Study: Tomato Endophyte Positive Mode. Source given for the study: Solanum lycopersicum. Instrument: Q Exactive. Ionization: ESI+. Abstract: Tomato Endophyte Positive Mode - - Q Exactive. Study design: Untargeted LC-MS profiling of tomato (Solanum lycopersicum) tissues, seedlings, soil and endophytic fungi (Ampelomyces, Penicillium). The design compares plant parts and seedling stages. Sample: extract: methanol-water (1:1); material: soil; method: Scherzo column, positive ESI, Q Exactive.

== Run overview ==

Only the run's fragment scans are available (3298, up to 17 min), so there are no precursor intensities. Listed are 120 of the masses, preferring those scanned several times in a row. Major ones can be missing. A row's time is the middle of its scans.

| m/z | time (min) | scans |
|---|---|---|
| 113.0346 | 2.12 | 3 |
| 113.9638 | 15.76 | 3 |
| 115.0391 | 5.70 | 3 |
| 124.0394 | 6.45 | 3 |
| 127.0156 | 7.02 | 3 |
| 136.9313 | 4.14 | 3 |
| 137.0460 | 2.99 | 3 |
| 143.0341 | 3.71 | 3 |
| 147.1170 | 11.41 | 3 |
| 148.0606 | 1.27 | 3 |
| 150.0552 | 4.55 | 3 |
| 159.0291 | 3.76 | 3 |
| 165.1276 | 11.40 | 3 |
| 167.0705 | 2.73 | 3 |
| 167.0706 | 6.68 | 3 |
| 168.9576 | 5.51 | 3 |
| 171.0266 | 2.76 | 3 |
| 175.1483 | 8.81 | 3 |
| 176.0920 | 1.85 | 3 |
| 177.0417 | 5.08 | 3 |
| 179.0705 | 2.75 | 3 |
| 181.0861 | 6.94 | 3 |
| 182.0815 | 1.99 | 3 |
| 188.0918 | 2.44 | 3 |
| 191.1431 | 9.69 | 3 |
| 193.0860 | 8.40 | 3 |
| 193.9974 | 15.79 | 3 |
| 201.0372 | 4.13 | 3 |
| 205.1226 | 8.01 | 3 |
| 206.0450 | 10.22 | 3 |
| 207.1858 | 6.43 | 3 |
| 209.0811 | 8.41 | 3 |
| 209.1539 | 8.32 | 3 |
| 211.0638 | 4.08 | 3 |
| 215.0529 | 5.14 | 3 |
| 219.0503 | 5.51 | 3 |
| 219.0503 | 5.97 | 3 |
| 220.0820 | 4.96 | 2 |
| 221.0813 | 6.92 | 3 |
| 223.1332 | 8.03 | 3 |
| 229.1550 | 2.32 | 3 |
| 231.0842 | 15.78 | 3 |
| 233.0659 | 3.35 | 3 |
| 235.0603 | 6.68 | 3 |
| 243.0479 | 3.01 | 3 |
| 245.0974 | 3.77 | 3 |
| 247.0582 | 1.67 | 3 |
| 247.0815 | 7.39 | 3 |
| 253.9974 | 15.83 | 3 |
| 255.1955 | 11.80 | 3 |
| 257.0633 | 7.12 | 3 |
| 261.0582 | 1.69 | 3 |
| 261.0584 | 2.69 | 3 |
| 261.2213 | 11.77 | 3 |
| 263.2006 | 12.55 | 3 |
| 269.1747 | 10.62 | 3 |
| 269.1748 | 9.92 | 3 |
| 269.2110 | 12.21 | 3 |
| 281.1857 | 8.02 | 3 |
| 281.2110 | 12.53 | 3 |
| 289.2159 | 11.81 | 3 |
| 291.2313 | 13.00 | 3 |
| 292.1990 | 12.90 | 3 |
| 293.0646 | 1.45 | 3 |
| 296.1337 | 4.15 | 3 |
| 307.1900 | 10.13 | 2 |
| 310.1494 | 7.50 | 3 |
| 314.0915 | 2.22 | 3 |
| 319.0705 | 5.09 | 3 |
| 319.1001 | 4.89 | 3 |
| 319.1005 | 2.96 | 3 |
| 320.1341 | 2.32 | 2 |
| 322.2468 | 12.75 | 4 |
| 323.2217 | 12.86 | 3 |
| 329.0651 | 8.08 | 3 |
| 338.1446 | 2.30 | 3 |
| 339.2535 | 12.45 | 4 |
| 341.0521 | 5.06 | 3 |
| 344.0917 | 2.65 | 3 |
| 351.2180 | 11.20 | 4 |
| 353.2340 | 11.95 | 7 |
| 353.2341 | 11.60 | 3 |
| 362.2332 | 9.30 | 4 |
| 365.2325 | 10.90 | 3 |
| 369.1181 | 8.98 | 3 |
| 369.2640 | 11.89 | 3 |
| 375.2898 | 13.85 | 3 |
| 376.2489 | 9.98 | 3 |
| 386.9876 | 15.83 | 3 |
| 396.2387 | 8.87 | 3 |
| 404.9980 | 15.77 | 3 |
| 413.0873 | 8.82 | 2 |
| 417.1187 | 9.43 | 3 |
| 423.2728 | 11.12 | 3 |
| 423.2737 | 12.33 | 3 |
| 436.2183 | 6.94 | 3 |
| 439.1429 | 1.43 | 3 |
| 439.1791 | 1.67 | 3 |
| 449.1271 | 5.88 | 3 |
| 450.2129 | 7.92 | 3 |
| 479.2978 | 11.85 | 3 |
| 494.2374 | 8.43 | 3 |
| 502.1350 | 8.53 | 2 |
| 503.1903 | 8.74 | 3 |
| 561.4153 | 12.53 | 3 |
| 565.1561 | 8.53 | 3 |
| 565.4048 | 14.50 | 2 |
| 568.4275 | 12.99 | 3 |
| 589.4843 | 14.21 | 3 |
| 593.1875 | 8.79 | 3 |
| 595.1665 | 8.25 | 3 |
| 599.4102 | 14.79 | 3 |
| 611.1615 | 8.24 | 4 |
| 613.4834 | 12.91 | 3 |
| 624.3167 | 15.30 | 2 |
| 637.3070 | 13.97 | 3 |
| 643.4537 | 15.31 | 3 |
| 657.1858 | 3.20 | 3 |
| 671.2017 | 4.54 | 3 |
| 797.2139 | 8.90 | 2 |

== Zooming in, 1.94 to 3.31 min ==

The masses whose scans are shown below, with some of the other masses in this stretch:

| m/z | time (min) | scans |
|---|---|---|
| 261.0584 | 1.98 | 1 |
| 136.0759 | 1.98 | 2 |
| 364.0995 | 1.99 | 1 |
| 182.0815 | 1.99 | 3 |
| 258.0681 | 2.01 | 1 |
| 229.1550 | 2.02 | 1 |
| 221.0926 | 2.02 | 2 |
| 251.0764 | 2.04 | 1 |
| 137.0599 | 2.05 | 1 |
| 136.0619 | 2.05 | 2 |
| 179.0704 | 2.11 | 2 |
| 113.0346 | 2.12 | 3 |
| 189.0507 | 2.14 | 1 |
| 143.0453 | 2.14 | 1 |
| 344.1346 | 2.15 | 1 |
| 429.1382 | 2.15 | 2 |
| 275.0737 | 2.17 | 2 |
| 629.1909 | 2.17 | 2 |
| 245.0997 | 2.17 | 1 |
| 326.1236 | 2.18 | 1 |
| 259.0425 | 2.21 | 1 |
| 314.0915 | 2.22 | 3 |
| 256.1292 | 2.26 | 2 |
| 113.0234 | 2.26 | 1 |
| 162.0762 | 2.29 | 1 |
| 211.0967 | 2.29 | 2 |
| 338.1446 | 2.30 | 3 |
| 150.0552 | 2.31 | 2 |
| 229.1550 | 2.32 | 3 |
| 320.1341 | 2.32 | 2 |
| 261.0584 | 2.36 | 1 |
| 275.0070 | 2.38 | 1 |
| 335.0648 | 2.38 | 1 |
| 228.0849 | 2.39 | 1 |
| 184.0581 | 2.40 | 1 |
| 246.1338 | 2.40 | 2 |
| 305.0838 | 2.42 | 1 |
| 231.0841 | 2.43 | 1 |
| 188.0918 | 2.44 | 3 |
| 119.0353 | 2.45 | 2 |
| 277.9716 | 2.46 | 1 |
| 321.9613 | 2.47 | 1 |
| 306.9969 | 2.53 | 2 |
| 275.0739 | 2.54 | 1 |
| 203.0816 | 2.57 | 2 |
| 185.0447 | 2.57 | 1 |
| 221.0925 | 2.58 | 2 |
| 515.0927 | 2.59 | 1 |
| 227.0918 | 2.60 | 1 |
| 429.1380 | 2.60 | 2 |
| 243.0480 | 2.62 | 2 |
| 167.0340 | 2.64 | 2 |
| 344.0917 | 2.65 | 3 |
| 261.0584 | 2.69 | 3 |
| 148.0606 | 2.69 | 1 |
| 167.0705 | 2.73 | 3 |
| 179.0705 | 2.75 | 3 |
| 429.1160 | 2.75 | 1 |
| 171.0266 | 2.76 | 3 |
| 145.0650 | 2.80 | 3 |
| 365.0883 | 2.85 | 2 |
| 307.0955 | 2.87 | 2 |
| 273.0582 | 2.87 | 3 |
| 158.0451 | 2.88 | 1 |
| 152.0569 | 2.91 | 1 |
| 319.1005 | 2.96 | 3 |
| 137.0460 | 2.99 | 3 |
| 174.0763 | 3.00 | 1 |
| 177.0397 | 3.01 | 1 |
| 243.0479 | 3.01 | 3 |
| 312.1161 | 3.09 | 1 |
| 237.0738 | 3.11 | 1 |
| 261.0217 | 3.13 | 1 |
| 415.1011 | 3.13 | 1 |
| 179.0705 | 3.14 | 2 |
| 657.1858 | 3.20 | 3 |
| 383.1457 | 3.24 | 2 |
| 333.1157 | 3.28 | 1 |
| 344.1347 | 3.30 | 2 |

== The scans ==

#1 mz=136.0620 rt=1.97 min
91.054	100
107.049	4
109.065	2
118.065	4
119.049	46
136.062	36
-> The ion is C5H6N5+. Much of the strong signal is not assigned to this ion.

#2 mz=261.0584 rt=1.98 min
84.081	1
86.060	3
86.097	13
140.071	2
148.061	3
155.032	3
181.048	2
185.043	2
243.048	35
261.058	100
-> Neutral losses: H2O to 243.048. Fragments with one fitting formula: 86.060 C4H8NO+.

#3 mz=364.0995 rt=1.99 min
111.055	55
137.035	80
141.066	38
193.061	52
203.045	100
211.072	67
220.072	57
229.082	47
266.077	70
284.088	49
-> Fragments with one fitting formula: 141.066 C6H9N2O2+, 111.055 C5H7N2O+. Tentative formulas, best first: C12H18N3O10+, score 0.40.

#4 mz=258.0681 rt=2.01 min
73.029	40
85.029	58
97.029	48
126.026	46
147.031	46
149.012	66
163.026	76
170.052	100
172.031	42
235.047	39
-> Neutral losses: C5H8O4 to 126.026. Fragments with one fitting formula: 73.029 C3H5O2+.

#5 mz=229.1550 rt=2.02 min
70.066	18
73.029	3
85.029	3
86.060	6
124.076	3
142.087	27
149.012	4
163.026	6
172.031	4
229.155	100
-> Likely formula C11H20N2O3 ([M+H]+, ion C11H21N2O3+).
Assigned peaks:
  70.066 C4H8N+
  73.029 C3H5O2+
  85.029 C4H5O2+
  86.060 C4H8NO+
  124.076 C7H10NO+
  142.087 C7H12NO2+
  229.155 C11H21N2O3+ (precursor)

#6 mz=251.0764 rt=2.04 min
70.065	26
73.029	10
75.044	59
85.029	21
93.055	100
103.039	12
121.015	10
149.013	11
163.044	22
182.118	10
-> Neutral losses: C6H8O6 to 75.044. Fragments with one fitting formula: 103.039 C4H7O3+, 93.055 C3H9O3+, 85.029 C4H5O2+, 75.044 C3H7O2+, 73.029 C3H5O2+, 70.065 C4H8N+.

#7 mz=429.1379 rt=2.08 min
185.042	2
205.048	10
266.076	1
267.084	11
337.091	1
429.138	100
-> [M+Na]+ of C17H26O11; a weak lead is COc1cc(C(O)C(O)CO)cc(OC)c1OC1OC(CO)C(O)C(O)C1O or something close to it. Likely class: Organooxygen compounds.
Assigned peaks:
  185.042 C6H10NaO5+
  205.048 C9H10NaO4+
  267.084 C11H16NaO6+
  337.091 C14H18NaO8+
  429.138 C17H26NaO11+ (precursor)

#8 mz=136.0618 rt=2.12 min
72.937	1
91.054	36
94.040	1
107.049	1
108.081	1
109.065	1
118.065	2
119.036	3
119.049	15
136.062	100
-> The ion is C5H6N5+.

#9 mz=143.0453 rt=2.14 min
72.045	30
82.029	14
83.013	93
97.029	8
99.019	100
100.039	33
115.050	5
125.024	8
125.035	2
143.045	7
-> The ion is C5H7N2O3+. Possibly formed in the source.
Assigned peaks:
  72.045 C3H6NO+
  82.029 C4H4NO+
  83.013 C4H3O2+
  99.019 C3H3N2O2+
  100.039 C4H6NO2+
  115.050 C4H7N2O2+
  143.045 C5H7N2O3+ (precursor)

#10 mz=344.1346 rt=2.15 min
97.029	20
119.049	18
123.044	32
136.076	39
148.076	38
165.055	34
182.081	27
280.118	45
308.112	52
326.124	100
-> Likely formula C15H21NO8 ([M+H]+, ion C15H22NO8+). Likely class: Carboxylic acids and derivatives.
Chance of each structure for C15H21NO8 [M+H]+:
  N-(1-deoxy-fructopyranos-1-yl)-tyrosine betaine, O=C(O)C(Cc1ccc(O)cc1)NCC1(O)OCC(O)C(O)C1O, p=0.18
  N-Fructosyl tyrosine, O=C(O)C(Cc1ccc(O)cc1)NCC1(O)OC(CO)C(O)C1O, p=0.17
  O=C(O)C(Cc1ccc(O)cc1)NCC(=O)C(O)C(O)C(O)CO, p=0.03
  none of these, p=0.62
Assigned peaks:
  97.029 C5H5O2+
  119.049 C8H7O+
  123.044 C7H7O2+
  136.076 C8H10NO+
  148.076 C9H10NO+
  165.055 C9H9O3+
  182.081 C9H12NO3+
  280.118 C14H18NO5+
  308.112 C15H18NO6+
  326.124 C15H20NO7+

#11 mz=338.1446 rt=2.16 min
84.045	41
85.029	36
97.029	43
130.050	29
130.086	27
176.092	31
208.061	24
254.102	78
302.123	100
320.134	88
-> Likely formula C13H23NO9 ([M+H]+, ion C13H24NO9+). Likely class: Carboxylic acids and derivatives.
Chance of each structure for C13H23NO9 [M+H]+:
  CCOC(=O)CCC(NCC(=O)C(O)C(O)C(O)CO)C(=O)O (in silico), p=0.15
  none of these, p=0.85
Assigned peaks:
  84.045 C4H6NO+
  85.029 C4H5O2+
  97.029 C5H5O2+
  130.050 C5H8NO3+
  130.086 C6H12NO2+
  176.092 C7H14NO4+
  208.061 C10H10NO4+
  254.102 C12H16NO5+
  302.123 C13H20NO7+
  320.134 C13H22NO8+

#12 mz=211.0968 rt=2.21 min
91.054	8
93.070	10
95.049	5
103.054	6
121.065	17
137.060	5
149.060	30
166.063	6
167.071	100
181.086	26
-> The ion is C11H15O4+. This scan alone may not settle the call.
Assigned peaks:
  91.054 C7H7+
  93.070 C7H9+
  95.049 C6H7O+
  103.054 C8H7+
  121.065 C8H9O+
  137.060 C8H9O2+
  149.060 C9H9O2+
  167.071 C9H11O3+
  181.086 C10H13O3+

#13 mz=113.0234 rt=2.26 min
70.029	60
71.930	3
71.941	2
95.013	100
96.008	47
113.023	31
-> Tentatively 2-Furoic acid, O=C(O)c1ccco1 (C5H4O3, [M+H]+).

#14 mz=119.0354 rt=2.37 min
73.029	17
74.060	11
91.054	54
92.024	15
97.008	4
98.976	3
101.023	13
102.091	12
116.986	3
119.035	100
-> The ion is C5H3N4+. This scan alone may not settle the call.

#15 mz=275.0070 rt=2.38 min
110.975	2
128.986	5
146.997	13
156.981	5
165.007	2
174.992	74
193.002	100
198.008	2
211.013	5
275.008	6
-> Likely metal adduct ion.

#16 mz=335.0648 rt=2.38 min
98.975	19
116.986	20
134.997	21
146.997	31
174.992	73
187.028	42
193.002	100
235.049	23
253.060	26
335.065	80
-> Likely metal adduct ion.

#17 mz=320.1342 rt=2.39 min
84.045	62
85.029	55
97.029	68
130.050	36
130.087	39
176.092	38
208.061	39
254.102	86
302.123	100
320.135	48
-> This mass peaks at the same time as that of scan 11, and the two masses fit one molecule, C13H23NO9, as [M+H]+ there and [M+H-H2O]+ here. So this ion is probably C13H22NO8+.
Assigned peaks:
  84.045 C4H6NO+
  85.029 C4H5O2+
  97.029 C5H5O2+
  130.050 C5H8NO3+
  130.087 C6H12NO2+
  176.092 C7H14NO4+
  208.061 C10H10NO4+
  254.102 C12H16NO5+
  302.123 C13H20NO7+
  320.135 C13H22NO8+ (precursor)

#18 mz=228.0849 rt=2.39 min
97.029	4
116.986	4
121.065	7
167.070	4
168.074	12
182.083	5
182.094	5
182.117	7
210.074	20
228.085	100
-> Ion formula probably C8H15NNaO5+. This scan alone may not settle the call.

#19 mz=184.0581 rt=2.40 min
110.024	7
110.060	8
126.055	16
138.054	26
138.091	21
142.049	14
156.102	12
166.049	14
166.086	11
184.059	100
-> Likely formula C6H11NO4 ([M+Na]+, ion C6H11NNaO4+).

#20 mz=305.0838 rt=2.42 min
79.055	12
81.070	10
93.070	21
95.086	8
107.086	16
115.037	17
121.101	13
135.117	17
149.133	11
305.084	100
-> Likely formula C10H18O9 ([M+Na]+, ion C10H18NaO9+). This scan alone may not settle the call.
Assigned peaks:
  79.055 C6H7+
  81.070 C6H9+
  93.070 C7H9+
  95.086 C7H11+
  107.086 C8H11+
  115.037 C3H8NaO3+
  305.084 C10H18NaO9+ (precursor)

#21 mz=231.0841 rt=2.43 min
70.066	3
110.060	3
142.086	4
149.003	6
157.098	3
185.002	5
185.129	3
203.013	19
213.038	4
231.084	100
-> Fragments with one fitting formula: 157.098 C7H13N2O2+, 110.060 C6H8NO+, 70.066 C4H8N+.

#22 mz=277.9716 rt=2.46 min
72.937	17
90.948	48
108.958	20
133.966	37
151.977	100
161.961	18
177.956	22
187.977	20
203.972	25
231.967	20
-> Likely inorganic or metal-containing ion.

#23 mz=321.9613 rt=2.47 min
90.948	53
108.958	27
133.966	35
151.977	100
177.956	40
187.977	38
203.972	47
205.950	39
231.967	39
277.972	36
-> Likely inorganic or metal-containing ion.

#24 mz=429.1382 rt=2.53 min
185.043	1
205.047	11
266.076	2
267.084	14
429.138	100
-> [M+Na]+ of C17H26O11; a weak lead is COc1cc(C(O)C(O)CO)cc(OC)c1OC1OC(CO)C(O)C(O)C1O or something close to it.
Assigned peaks:
  185.043 C6H10NaO5+
  205.047 C9H10NaO4+
  266.076 C11H15NaO6+•
  267.084 C11H16NaO6+
  429.138 C17H26NaO11+ (precursor)

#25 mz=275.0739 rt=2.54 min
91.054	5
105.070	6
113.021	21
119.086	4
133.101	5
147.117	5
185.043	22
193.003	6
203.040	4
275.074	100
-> Likely formula C9H16O8 ([M+Na]+, ion C9H16NaO8+).
Assigned peaks:
  91.054 C7H7+
  105.070 C8H9+
  113.021 C3H6NaO3+
  185.043 C6H10NaO5+
  275.074 C9H16NaO8+ (precursor)

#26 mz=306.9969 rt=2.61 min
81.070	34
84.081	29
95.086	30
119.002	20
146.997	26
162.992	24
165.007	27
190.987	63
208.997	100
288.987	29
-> Likely metal adduct ion.

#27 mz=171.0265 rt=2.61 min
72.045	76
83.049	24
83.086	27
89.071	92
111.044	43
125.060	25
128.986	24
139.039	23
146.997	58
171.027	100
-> Ion formula probably C5H8NaO5+. Another ion of the same compound would help confirm this. Much of the strong signal is not assigned to this ion.

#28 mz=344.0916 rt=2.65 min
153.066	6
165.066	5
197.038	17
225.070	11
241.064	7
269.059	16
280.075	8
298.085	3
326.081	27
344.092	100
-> Likely formula C13H17N3O6S ([M+H]+, ion C13H18N3O6S+).
Assigned peaks:
  153.066 C7H9N2O2+
  165.066 C8H9N2O2+
  197.038 C8H9N2O2S+
  225.070 C10H13N2O2S+
  241.064 C10H13N2O3S+
  269.059 C11H13N2O4S+
  280.075 C12H14N3O3S+
  298.085 C12H16N3O4S+
  326.081 C13H16N3O5S+
  344.092 C13H18N3O6S+ (precursor)

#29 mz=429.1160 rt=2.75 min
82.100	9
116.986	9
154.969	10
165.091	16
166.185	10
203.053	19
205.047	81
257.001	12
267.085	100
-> Ion formula probably C20H22NaO9+.
Assigned peaks:
  165.091 C10H13O2+
  203.053 C6H12NaO6+
  205.047 C9H10NaO4+
  267.085 C11H16NaO6+

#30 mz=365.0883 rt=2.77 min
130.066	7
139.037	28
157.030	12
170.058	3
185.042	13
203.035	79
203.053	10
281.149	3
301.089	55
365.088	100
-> Likely formula C12H22O9S ([M+Na]+, ion C12H22NaO9S+). Likely class: Fatty Acyls.
Chance of each structure for C12H22O9S [M+Na]+:
  C[S+]([O-])CCCC(OC1OC(CO)C(O)C(O)C1O)C(=O)O (in silico), p=0.11
  none of these, p=0.89
Assigned peaks:
  139.037 C5H8NaO3+
  157.030 C5H10NaO2S+
  203.035 C6H12NaO4S+
  203.053 C6H12NaO6+
  301.089 C11H18NaO8+
  365.088 C12H22NaO9S+ (precursor)

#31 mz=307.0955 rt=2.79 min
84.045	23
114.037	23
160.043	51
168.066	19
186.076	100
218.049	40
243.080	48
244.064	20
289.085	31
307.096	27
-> Ion formula probably C11H19N2O6S+.
Assigned peaks:
  84.045 C4H6NO+
  114.037 C5H8NS+
  160.043 C6H10NO2S+
  168.066 C8H10NO3+
  186.076 C8H12NO4+
  218.049 C8H12NO4S+
  243.080 C10H15N2O3S+
  244.064 C10H14NO4S+
  289.085 C11H17N2O5S+
  307.096 C11H19N2O6S+ (precursor)

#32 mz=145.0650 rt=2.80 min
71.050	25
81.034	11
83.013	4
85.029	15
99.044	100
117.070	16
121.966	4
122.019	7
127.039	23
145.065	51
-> The ion is C10H9O+. This scan alone may not settle the call. Much of the strong signal is not assigned to this ion.

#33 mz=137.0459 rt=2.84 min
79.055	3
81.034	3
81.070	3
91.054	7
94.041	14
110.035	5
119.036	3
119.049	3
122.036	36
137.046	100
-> Likely formula C5H4N4O ([M+H]+, ion C5H5N4O+).

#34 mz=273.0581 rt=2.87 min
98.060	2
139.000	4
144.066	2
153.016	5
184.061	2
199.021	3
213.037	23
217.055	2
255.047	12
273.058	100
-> Likely formula C9H14O8 ([M+Na]+, ion C9H14NaO8+).
Assigned peaks:
  139.000 C4H4NaO4+
  153.016 C5H6NaO4+
  199.021 C6H8NaO6+
  213.037 C7H10NaO6+
  255.047 C9H12NaO7+
  273.058 C9H14NaO8+ (precursor)

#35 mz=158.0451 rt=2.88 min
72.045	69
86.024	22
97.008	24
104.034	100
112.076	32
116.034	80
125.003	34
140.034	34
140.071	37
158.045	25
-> The ion is C6H8NO4+.
Assigned peaks:
  72.045 C3H6NO+
  86.024 C3H4NO2+
  104.034 C3H6NO3+
  116.034 C4H6NO3+
  140.034 C6H6NO3+
  158.045 C6H8NO4+ (precursor)

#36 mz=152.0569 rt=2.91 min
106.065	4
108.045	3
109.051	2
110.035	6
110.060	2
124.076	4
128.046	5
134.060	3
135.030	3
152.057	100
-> The ion is C5H6N5O+.

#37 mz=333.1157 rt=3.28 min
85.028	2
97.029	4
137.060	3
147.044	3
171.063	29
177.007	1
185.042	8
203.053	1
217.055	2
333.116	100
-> Likely formula C12H22O9 ([M+Na]+, ion C12H22NaO9+).
Chance of each structure for C12H22O9 [M+Na]+:
  OCC1OC(OC2C(O)CCOC2CO)C(O)C(O)C1O, p=0.19
  CC1OCC(OC2OC(CO)C(O)C(O)C2O)C(O)C1O, p=0.11
  OCC1OC(OCC2CC(O)C(O)CO2)C(O)C(O)C1O, p=0.05
  CC1OC(CO)C(O)C1OC1OC(CO)C(O)C(O)C1O, p=0.04
  none of these, p=0.61
Assigned peaks:
  85.028 C4H5O2+
  97.029 C5H5O2+
  137.060 C8H9O2+
  147.044 C9H7O2+
  171.063 C6H12NaO4+
  185.042 C6H10NaO5+
  217.055 C5H13O9+
  333.116 C12H22NaO9+ (precursor)

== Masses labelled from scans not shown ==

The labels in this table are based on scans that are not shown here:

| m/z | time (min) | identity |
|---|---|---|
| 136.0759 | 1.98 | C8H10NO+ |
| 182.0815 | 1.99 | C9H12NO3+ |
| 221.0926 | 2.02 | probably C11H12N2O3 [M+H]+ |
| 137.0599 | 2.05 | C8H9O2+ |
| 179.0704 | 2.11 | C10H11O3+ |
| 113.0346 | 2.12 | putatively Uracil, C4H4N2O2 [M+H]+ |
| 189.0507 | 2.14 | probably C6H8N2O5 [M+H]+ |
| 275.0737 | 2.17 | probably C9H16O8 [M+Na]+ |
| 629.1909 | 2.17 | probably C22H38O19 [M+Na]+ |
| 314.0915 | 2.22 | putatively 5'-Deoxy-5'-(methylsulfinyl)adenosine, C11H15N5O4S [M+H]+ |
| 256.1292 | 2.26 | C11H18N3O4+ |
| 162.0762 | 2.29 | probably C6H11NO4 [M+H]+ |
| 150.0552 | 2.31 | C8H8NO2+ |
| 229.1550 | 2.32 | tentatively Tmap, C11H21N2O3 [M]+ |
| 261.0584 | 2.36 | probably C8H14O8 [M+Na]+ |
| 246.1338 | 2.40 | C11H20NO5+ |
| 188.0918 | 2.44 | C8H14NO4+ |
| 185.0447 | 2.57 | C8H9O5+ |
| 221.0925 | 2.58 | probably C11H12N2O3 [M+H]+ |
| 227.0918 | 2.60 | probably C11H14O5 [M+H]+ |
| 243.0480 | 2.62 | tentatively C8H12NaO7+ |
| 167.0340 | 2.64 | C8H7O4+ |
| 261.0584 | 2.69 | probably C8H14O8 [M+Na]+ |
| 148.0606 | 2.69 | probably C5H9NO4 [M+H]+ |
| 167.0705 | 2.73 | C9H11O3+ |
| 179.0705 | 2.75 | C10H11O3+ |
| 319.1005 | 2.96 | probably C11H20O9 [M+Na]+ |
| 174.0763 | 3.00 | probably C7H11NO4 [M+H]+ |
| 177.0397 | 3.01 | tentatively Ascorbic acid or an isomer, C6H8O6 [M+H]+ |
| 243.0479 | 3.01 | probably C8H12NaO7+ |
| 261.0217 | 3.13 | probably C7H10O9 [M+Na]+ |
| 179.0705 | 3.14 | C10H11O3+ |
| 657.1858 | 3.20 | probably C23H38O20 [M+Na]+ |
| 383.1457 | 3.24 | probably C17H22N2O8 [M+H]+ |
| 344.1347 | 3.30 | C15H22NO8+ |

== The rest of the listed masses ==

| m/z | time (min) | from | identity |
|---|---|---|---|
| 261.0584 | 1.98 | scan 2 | unlabelled |
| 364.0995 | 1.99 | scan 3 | unlabelled |
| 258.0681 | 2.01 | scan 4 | unlabelled |
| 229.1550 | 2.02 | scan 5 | probably C11H20N2O3 [M+H]+ |
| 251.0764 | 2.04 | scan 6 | unlabelled |
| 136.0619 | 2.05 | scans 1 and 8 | probably C5H6N5+ (the spectrum may be mixed) |
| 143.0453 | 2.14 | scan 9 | C5H7N2O3+ |
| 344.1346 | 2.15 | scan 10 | probably C15H21NO8 [M+H]+ |
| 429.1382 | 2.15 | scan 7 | tentatively COc1cc(C(O)C(O)CO)cc(OC)c1OC1OC(CO)C(O)C(O)C1O or an isomer, C17H26O11 [M+Na]+ |
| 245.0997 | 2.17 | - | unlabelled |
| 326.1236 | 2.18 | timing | probably [M+H-H2O]+ of the molecule that gives 344.1346 (C15H21NO8) |
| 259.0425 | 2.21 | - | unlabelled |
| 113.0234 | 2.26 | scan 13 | tentatively 2-Furoic acid, C5H4O3 [M+H]+ |
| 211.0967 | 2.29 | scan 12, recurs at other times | probably C11H15O4+ (perhaps background, or a peak's tail) |
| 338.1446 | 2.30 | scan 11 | probably C13H23NO9 [M+H]+ |
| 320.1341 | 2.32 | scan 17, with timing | probably [M+H-H2O]+ of the molecule that gives 338.1446 (C13H23NO9) |
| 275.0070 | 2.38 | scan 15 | probably a metal adduct ion |
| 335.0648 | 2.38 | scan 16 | probably a metal adduct ion |
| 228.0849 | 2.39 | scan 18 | tentatively C8H15NNaO5+ |
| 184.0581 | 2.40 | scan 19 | probably C6H11NO4 [M+Na]+ |
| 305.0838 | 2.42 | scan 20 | probably C10H18O9 [M+Na]+ |
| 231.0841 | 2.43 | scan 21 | unlabelled |
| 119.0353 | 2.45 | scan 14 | probably C5H3N4+ |
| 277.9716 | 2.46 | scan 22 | probably an inorganic or metal-containing ion |
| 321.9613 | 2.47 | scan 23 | probably an inorganic or metal-containing ion |
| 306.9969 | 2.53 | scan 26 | probably a metal adduct ion |
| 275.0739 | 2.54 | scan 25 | probably C9H16O8 [M+Na]+ |
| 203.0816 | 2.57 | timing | probably [M+H-H2O]+ of the molecule that gives 221.0925 (C11H12N2O3) |
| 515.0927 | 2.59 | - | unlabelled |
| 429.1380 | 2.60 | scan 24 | tentatively COc1cc(C(O)C(O)CO)cc(OC)c1OC1OC(CO)C(O)C(O)C1O or an isomer, C17H26O11 [M+Na]+ |
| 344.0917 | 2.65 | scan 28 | probably C13H17N3O6S [M+H]+ |
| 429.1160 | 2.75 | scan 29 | tentatively C20H22NaO9+ |
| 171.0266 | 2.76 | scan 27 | tentatively C5H8NaO5+ (the spectrum may be mixed) |
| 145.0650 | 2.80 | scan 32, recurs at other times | probably C10H9O+ (the spectrum may be mixed) (perhaps background, or a peak's tail) |
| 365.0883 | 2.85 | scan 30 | probably C12H22O9S [M+Na]+ |
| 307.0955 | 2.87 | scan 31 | tentatively C11H19N2O6S+ |
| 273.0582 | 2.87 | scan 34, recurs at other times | probably C9H14O8 [M+Na]+ (perhaps background, or a peak's tail) |
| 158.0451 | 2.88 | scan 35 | C6H8NO4+ |
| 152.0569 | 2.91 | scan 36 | probably C5H6N5O+ |
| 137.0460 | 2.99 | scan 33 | probably C5H4N4O [M+H]+ |
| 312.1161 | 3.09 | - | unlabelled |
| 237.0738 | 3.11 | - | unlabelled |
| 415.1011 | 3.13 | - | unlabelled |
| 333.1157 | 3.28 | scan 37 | probably C12H22O9 [M+Na]+ |

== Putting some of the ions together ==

- At 2.15 min, 2 masses probably come from one molecule, C15H21NO8: 344.1346 [M+H]+ and 326.1236 [M+H-H2O]+.
- At 2.30 min, 2 masses probably come from one molecule, C13H23NO9: 338.1446 [M+H]+ and 320.1341 [M+H-H2O]+.
- At 2.58 min, 2 masses probably come from one molecule, C11H12N2O3: 221.0925 [M+H]+ and 203.0816 [M+H-H2O]+.